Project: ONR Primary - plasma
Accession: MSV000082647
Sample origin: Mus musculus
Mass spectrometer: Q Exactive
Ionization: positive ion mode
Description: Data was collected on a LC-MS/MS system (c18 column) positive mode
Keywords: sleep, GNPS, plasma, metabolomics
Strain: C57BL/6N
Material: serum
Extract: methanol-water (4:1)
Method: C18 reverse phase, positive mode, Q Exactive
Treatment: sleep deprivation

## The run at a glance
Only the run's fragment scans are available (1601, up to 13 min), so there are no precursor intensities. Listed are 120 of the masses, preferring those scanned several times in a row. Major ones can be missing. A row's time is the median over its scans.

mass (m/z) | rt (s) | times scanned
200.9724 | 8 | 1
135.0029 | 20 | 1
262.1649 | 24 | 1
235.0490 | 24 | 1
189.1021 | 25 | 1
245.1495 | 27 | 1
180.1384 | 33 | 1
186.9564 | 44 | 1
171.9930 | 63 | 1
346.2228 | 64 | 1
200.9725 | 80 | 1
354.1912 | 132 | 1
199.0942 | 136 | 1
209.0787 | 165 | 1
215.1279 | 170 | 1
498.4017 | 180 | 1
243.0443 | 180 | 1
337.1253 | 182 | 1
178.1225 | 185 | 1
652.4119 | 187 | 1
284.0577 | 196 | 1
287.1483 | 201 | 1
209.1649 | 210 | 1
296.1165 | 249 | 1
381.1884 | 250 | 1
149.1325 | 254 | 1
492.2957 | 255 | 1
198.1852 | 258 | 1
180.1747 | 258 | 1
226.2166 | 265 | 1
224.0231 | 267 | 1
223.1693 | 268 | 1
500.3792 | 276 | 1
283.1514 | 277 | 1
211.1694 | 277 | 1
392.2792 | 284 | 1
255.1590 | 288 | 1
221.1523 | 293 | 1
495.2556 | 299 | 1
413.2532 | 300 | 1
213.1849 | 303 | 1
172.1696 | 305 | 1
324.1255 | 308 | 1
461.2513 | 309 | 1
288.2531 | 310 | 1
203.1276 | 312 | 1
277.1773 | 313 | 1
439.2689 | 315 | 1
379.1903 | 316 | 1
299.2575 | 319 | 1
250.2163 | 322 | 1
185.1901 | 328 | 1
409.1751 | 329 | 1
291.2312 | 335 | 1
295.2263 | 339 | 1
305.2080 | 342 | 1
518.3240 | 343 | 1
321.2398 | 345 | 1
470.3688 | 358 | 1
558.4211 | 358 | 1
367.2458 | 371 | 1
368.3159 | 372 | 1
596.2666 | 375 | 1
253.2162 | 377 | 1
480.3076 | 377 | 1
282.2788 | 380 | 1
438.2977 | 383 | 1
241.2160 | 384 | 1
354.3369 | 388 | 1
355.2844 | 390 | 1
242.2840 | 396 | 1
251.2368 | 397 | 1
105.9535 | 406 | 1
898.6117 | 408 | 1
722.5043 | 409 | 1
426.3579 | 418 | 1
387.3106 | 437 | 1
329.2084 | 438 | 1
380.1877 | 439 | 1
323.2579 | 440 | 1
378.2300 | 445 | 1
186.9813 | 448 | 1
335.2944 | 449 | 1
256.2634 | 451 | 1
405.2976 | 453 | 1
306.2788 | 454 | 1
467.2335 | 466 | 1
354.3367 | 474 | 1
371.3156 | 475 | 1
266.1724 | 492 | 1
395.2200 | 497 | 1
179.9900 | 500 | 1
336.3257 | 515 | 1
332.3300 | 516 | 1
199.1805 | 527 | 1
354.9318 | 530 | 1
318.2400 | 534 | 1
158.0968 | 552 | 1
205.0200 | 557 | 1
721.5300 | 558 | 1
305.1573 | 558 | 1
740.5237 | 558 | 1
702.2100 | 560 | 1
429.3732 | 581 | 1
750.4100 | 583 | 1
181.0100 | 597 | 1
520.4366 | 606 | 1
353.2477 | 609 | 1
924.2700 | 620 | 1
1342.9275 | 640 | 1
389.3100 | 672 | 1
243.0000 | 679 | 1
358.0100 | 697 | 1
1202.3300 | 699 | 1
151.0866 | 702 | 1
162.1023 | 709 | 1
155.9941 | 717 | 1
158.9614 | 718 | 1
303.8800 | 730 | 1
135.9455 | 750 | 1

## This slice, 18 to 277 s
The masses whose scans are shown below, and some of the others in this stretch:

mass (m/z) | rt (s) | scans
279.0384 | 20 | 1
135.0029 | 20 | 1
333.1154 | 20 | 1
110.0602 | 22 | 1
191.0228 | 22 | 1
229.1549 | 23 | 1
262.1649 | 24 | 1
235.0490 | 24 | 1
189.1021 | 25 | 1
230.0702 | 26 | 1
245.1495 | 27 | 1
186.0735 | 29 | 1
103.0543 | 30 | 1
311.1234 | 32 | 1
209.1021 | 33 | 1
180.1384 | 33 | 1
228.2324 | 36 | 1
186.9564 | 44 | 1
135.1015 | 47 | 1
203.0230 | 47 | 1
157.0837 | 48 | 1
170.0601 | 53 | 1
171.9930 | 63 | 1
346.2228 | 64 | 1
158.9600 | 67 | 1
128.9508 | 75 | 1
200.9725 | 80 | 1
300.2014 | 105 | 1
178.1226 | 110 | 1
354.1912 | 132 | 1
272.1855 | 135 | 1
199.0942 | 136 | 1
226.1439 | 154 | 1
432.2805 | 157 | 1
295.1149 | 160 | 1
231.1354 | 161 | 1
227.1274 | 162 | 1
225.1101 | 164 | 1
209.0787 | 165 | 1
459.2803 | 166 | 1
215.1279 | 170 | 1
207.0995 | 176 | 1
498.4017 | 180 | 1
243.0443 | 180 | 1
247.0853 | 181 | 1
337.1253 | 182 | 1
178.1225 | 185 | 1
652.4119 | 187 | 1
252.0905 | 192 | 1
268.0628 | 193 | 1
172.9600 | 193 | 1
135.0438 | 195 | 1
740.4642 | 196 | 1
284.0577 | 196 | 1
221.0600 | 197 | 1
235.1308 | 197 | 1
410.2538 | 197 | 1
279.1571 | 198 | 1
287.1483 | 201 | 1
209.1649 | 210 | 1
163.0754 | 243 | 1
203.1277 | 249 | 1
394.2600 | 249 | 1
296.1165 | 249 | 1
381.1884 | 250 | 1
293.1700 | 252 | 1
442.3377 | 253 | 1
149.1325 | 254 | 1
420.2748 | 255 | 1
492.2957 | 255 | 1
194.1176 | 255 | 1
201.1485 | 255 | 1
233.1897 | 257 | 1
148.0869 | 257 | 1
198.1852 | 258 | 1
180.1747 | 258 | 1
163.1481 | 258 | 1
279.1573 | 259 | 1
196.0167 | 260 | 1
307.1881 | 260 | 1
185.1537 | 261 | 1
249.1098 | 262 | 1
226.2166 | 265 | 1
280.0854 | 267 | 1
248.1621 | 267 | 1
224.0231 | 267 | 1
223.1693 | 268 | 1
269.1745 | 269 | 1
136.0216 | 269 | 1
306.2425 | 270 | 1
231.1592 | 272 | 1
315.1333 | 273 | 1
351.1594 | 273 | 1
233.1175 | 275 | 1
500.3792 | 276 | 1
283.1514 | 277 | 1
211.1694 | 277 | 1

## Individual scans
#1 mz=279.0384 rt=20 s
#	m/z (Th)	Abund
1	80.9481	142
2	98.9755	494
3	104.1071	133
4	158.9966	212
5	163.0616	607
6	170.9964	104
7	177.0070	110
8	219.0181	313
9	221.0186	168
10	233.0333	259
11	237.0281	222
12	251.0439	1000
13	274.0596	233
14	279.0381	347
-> Precursor loses CO to 251.0439, CH2O2 to 233.0333, C2H4O2 to 219.0181, C6H12O6 to 98.9755.

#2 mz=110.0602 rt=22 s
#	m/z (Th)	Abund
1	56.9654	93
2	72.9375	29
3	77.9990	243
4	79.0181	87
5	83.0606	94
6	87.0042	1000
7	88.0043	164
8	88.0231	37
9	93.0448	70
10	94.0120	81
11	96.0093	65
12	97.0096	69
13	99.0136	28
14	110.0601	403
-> Ion formula probably C6H8NO+. This spectrum alone may not be enough to confirm it. Much of the strong signal is not assigned to this ion.

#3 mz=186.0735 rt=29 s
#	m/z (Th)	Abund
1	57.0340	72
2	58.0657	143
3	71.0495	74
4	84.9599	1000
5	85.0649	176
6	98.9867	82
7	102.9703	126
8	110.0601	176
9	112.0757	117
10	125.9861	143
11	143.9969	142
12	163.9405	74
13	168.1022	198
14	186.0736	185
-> Small ions: 85.0649 C5H9O+, 71.0495 C4H7O+, 58.0657 C3H8N+, 57.0340 C3H5O+.

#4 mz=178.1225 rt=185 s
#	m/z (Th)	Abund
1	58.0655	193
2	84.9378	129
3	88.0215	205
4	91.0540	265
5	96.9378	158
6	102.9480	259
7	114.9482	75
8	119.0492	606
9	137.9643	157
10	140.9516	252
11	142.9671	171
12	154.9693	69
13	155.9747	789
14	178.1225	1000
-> Composition C11H16NO+; not identified further.

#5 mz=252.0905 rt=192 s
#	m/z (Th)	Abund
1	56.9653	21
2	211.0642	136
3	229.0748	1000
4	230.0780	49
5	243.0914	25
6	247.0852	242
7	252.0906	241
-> Likely metal adduct ion.

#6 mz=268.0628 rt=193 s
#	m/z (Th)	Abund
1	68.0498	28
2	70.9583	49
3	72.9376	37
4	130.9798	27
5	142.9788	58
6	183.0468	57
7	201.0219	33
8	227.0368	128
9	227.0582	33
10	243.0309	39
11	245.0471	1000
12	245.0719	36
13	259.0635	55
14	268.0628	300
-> Likely iron adduct ion: FeC11H18NO3+.

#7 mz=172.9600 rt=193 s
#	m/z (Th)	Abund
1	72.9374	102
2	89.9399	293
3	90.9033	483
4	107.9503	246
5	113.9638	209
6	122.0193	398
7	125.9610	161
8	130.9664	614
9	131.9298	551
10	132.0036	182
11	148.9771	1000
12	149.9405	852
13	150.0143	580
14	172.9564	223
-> Likely inorganic or metal-containing ion.

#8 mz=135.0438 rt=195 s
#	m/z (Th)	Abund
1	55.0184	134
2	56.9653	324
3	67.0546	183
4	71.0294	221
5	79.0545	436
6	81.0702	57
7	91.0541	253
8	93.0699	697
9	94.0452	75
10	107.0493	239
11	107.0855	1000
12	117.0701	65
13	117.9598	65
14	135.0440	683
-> Composition C8H7O2+; not identified further.

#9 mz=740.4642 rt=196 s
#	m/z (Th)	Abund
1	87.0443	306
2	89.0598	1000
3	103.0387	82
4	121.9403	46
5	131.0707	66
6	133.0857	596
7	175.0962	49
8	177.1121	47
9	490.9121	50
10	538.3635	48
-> [M+NH4]+ of C32H66O17, probably HO-PEG16-OH, OCCOCCOCCOCCOCCOCCOCCOCCOCCOCCOCCOCCOCCOCCOCCOCCO. Likely class: Organooxygen compounds.
Annotated peaks: m/z 87.0443 C4H7O2+ | m/z 89.0598 C4H9O2+ | m/z 103.0387 C4H7O3+ | m/z 131.0707 C6H11O3+ | m/z 133.0857 C6H13O3+ | m/z 175.0962 C8H15O4+ | m/z 177.1121 C8H17O4+
Chance of each structure for C32H66O17 [M+NH4]+: HO-PEG16-OH, OCCOCCOCCOCCOCCOCCOCCOCCOCCOCCOCCOCCOCCOCCOCCOCCO: 0.83 | something else: 0.17

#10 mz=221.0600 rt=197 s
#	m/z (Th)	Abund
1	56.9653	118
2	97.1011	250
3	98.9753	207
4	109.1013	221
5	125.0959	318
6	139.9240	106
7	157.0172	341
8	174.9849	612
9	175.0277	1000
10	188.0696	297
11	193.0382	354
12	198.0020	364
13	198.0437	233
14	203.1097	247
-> Unknown.

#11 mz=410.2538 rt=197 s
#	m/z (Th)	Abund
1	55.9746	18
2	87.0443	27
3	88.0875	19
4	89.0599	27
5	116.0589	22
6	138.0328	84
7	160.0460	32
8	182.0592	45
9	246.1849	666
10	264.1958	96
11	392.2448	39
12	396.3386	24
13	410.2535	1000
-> C22H36NO6+; most likely C22H35NO6 as [M+H]+. No structure assigned.
Annotated peaks: m/z 87.0443 C4H7O2+ | m/z 246.1849 C16H24NO+ | m/z 264.1958 C16H26NO2+ | m/z 392.2448 C22H34NO5+ | m/z 410.2535 precursor

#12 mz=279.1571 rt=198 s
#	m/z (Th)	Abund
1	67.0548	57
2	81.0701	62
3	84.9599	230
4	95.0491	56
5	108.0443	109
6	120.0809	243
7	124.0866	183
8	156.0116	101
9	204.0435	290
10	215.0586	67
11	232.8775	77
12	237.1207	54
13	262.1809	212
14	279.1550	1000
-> Small ions: 124.0866 C6H10N3+, 120.0809 C8H10N+, 95.0491 C6H7O+, 81.0701 C6H9+, 67.0548 C5H7+. Possible markers: 120.0809 (phenylalanine immonium).

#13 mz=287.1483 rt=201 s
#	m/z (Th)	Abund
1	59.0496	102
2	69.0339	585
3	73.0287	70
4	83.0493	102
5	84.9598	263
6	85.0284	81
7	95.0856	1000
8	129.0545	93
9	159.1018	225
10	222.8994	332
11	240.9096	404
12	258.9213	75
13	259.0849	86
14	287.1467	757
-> Small ions: 159.1018 C8H15O3+, 95.0856 C7H11+, 85.0284 C4H5O2+, 83.0493 C5H7O+, 73.0287 C3H5O2+, 69.0339 C4H5O+, 59.0496 C3H7O+.

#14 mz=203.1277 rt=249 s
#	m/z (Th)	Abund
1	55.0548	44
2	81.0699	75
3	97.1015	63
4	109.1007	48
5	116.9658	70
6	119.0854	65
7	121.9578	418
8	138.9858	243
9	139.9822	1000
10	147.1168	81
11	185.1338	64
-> Small ions: 97.1015 C7H13+, 81.0699 C6H9+.

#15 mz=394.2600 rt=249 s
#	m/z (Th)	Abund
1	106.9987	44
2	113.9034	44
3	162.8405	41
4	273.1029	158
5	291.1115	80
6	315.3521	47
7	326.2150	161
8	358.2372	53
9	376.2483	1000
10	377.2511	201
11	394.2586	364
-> C22H36NO5+; most likely C22H35NO5 as [M+H]+. No structure assigned. A better scan would help confirm this.
Annotated peaks: m/z 358.2372 C22H32NO3+ | m/z 376.2483 C22H34NO4+ | m/z 394.2586 precursor

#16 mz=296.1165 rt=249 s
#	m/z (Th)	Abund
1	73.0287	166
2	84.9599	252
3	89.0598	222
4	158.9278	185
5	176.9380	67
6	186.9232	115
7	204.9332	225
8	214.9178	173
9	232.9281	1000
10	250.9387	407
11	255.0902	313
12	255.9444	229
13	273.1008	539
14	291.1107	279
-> Small ions: 89.0598 C4H9O2+, 73.0287 C3H5O2+. Possible markers: 89.0598 (polyethylene glycol unit).

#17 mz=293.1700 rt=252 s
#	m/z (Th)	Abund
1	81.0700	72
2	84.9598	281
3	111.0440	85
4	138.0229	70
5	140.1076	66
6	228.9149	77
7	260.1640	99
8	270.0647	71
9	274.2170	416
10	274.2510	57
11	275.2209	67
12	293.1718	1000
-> Small ions: 140.1076 C8H14NO+, 81.0700 C6H9+.

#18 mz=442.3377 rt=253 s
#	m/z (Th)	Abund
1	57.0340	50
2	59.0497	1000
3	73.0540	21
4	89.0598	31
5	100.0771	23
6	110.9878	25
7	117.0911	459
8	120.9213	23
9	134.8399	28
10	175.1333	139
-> [M+NH4]+ of C21H44O8, probably PPG (7), CC(O)COC(C)COC(C)COC(C)COC(C)COC(C)COC(C)CO. Likely class: Organooxygen compounds.
Annotated peaks: m/z 57.0340 C3H5O+ | m/z 59.0497 C3H7O+ | m/z 117.0911 C6H13O2+ | m/z 175.1333 C9H19O3+
Chance of each structure for C21H44O8 [M+NH4]+: PPG (7), CC(O)COC(C)COC(C)COC(C)COC(C)COC(C)COC(C)CO: 0.85 | CC(O)COCC(C)OCC(C)OCC(C)OCC(C)OCC(C)OCC(C)O: 0.03 | something else: 0.12

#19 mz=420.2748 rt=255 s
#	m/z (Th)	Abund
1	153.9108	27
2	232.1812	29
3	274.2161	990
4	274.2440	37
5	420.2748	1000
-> Ion formula probably C24H38NO5+.
Annotated peaks: m/z 274.2161 C18H28NO+ | m/z 420.2748 precursor

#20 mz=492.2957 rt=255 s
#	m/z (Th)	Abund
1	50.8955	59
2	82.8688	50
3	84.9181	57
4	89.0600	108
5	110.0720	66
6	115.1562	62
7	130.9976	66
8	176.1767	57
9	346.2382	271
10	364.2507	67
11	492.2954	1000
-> Ion formula probably C27H42NO7+.
Annotated peaks: m/z 130.9976 C4H3O5+ | m/z 346.2382 C21H32NO3+ | m/z 492.2954 precursor

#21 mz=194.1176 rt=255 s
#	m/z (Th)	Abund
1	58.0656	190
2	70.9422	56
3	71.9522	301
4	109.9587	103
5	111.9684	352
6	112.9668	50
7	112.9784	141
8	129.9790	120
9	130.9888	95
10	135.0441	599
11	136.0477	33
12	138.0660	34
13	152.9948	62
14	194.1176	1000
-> C11H16NO2+; most likely C11H16NO2 as [M]+. No structure assigned.

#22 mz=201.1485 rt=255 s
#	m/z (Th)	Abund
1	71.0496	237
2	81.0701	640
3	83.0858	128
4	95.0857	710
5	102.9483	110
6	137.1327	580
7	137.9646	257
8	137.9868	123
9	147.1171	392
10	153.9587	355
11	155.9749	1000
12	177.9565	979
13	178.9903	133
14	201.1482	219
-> C11H21O3+; most likely C11H20O3 as [M+H]+. No structure assigned.

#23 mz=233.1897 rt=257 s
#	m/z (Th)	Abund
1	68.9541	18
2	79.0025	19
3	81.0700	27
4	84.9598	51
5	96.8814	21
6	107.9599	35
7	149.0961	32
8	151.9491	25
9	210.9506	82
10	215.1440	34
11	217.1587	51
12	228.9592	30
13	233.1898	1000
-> Ion formula probably C16H25O+. A better scan would help confirm this.

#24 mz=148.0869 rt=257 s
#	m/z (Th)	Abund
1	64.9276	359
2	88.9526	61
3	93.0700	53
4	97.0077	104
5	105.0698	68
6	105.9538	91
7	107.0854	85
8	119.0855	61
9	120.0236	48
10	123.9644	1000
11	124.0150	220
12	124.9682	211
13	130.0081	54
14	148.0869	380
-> Ion formula probably C8H10N3+. This spectrum alone may not be enough to confirm it. Much of the strong signal is not assigned to this ion.

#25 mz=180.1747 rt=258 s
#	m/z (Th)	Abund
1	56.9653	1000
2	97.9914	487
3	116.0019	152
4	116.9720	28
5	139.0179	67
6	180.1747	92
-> Composition C12H22N+; not identified further. Possibly formed in the source. Much of the strong signal is not assigned to this ion.

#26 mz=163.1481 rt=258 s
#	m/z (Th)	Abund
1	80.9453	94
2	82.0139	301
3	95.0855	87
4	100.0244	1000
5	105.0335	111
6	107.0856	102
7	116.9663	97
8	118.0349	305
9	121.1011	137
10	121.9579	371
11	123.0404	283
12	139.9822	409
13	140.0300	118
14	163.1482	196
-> Composition C12H19+; not identified further. Possibly formed in the source. Much of the strong signal is not assigned to this ion.

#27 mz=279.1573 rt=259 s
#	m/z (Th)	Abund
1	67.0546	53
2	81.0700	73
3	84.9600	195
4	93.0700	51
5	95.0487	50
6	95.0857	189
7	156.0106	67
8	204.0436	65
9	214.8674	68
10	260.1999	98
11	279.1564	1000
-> Ion formula probably C14H24NaO4+. A better scan would help confirm this.

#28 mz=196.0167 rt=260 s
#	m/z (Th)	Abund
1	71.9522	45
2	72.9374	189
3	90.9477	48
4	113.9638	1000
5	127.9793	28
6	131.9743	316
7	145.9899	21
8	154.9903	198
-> Likely inorganic or metal-containing ion.

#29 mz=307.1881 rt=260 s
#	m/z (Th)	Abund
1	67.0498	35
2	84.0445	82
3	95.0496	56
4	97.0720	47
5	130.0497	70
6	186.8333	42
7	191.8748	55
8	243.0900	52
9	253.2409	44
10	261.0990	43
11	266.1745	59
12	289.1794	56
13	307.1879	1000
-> Ion formula probably C16H28NaO4+. This ion alone may not settle the call.

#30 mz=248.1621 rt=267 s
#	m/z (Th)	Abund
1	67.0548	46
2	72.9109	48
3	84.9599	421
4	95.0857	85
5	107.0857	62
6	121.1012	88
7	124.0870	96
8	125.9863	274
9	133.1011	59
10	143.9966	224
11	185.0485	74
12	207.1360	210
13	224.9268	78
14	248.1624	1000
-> Ion formula probably C13H23NNaO2+. This ion alone may not settle the call.

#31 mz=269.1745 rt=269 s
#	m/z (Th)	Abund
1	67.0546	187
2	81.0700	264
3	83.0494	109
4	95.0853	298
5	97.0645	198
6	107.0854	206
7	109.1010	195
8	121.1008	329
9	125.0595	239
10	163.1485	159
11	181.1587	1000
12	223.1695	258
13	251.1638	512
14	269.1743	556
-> Composition C15H25O4+; not identified further.
Annotated peaks: m/z 67.0546 C5H7+ | m/z 81.0700 C6H9+ | m/z 83.0494 C5H7O+ | m/z 95.0853 C7H11+ | m/z 97.0645 C6H9O+ | m/z 107.0854 C8H11+ | m/z 109.1010 C8H13+ | m/z 121.1008 C9H13+ | m/z 125.0595 C7H9O2+ | m/z 163.1485 C12H19+ | m/z 181.1587 C12H21O+ | m/z 223.1695 C14H23O2+ | m/z 251.1638 C15H23O3+ | m/z 269.1743 precursor

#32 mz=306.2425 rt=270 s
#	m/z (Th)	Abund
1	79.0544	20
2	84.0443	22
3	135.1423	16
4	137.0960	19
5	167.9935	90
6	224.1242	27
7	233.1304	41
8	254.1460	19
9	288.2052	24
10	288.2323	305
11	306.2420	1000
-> Composition C19H32NO2+; not identified further.
Annotated peaks: m/z 79.0544 C6H7+ | m/z 84.0443 C4H6NO+ | m/z 137.0960 C9H13O+ | m/z 288.2323 C19H30NO+ | m/z 306.2420 precursor

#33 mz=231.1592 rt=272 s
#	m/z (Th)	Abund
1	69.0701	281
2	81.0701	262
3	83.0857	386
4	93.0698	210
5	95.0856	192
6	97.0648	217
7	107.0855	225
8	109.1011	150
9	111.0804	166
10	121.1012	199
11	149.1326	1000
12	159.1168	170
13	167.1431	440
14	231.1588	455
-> C12H23O4+; most likely C12H22O4 as [M+H]+. No structure assigned. Likely class: Fatty Acyls.
Annotated peaks: m/z 69.0701 C5H9+ | m/z 81.0701 C6H9+ | m/z 83.0857 C6H11+ | m/z 93.0698 C7H9+ | m/z 95.0856 C7H11+ | m/z 97.0648 C6H9O+ | m/z 107.0855 C8H11+ | m/z 109.1011 C8H13+ | m/z 111.0804 C7H11O+ | m/z 121.1012 C9H13+ | m/z 149.1326 C11H17+ | m/z 159.1168 C12H15+ | m/z 167.1431 C11H19O+ | m/z 231.1588 precursor
Chance of each structure for C12H22O4 [M+H]+: Dodecanedioic acid, O=C(O)CCCCCCCCCCC(=O)O: 0.39 | something else: 0.61

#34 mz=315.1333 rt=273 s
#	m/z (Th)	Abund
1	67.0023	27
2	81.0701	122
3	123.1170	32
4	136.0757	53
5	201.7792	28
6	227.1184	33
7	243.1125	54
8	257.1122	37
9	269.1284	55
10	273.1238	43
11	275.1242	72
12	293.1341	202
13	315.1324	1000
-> Precursor loses C2H2O to 273.1238, CH2O2 to 269.1284. Small ions: 136.0757 C8H10NO+, 123.1170 C9H15+, 81.0701 C6H9+. Possible markers: 136.0757 (tyrosine immonium).

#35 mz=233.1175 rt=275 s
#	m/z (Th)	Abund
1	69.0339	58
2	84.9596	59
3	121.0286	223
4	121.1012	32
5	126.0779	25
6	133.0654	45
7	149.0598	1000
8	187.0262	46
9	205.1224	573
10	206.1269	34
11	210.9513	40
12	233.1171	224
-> Composition C14H17O3+; not identified further. Likely class: Organooxygen compounds.
Annotated peaks: m/z 69.0339 C4H5O+ | m/z 121.0286 C7H5O2+ | m/z 133.0654 C9H9O+ | m/z 149.0598 C9H9O2+ | m/z 205.1224 C13H17O2+ | m/z 233.1171 precursor

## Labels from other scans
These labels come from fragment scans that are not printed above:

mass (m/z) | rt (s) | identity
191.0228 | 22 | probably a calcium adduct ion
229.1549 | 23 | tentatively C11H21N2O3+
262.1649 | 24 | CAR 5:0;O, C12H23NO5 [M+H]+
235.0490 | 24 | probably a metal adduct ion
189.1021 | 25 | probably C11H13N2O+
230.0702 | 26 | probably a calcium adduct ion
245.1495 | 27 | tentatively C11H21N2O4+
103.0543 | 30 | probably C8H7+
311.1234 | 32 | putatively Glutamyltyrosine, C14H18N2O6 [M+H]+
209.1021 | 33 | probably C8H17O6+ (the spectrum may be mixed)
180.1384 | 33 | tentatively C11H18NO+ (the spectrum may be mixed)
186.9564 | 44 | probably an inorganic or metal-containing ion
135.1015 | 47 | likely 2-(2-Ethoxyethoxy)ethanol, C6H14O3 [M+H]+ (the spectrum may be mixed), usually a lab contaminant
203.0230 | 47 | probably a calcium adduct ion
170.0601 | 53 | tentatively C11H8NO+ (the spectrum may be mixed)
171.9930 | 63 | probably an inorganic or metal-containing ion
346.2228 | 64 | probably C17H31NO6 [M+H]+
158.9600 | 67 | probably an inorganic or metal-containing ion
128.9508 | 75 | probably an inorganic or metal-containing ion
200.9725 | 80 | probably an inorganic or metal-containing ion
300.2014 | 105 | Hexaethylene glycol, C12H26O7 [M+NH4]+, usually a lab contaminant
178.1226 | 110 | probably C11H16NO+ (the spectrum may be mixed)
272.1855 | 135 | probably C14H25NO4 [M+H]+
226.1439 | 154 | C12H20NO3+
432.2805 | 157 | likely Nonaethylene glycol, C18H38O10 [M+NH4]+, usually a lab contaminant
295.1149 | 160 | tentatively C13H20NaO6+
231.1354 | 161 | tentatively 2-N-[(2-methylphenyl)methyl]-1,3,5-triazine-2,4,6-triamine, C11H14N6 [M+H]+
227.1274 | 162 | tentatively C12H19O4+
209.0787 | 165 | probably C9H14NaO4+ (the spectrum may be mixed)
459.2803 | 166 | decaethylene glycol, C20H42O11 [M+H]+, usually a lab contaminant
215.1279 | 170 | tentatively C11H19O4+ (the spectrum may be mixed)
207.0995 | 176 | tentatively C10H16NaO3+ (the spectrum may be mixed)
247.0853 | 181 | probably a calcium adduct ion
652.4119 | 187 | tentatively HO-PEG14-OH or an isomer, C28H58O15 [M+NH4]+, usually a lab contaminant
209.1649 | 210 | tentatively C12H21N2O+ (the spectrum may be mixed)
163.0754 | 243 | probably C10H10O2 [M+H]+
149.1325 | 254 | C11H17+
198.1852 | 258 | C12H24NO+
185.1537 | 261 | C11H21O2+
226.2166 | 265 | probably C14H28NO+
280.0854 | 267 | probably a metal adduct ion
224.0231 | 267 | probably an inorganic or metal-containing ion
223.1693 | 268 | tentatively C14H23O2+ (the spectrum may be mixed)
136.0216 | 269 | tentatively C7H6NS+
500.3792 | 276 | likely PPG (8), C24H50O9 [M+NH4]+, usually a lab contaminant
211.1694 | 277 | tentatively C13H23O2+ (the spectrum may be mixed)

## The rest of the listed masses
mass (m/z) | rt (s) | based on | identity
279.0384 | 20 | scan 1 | unknown
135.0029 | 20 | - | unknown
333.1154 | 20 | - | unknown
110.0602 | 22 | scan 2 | tentatively C6H8NO+ (the spectrum may be mixed)
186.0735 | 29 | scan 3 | unknown
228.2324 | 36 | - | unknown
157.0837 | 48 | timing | probably [M+Na]+ of the molecule that gives 135.1015 (likely 2-(2-Ethoxyethoxy)ethanol), usually a lab contaminant
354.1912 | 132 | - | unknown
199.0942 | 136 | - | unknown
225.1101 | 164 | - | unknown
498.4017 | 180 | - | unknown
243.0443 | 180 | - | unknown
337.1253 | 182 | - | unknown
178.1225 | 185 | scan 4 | probably C11H16NO+
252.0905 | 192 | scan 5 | probably a metal adduct ion
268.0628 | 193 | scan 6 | probably an iron adduct ion
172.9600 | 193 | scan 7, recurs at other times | probably an inorganic or metal-containing ion (perhaps background, or a peak's tail)
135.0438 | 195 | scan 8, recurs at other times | probably C8H7O2+ (perhaps background, or a peak's tail)
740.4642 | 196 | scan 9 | likely HO-PEG16-OH, C32H66O17 [M+NH4]+, usually a lab contaminant
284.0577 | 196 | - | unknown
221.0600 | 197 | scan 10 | unknown
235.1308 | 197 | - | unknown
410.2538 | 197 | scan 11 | probably C22H35NO6 [M+H]+
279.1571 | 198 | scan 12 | unknown
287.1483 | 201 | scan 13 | unknown
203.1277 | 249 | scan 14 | unknown
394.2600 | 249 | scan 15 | probably C22H35NO5 [M+H]+
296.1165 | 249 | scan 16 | unknown
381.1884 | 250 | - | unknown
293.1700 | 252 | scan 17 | unknown
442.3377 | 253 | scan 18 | likely PPG (7), C21H44O8 [M+NH4]+, usually a lab contaminant
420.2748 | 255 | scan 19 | tentatively C24H38NO5+
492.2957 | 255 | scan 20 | tentatively C27H42NO7+
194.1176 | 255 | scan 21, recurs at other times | probably C11H16NO2 [M]+ (perhaps background, or a peak's tail)
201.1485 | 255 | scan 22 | probably C11H20O3 [M+H]+
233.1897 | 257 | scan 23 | tentatively C16H25O+
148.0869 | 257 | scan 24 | tentatively C8H10N3+ (the spectrum may be mixed)
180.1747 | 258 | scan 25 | probably C12H22N+ (the spectrum may be mixed)
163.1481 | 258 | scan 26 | probably C12H19+ (the spectrum may be mixed)
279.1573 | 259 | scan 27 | tentatively C14H24NaO4+
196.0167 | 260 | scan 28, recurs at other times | probably an inorganic or metal-containing ion (perhaps background, or a peak's tail)
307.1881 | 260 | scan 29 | tentatively C16H28NaO4+
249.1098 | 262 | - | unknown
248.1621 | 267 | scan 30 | tentatively C13H23NNaO2+
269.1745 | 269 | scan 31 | C15H25O4+
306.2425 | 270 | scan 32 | C19H32NO2+
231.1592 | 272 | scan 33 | probably C12H22O4 [M+H]+
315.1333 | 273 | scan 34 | unknown
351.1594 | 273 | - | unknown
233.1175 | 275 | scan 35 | C14H17O3+
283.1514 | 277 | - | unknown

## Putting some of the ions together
- At 47 s, 2 masses probably come from one molecule, likely 2-(2-Ethoxyethoxy)ethanol (C6H14O3), usually a lab contaminant: 135.1015 [M+H]+ and 157.0837 [M+Na]+.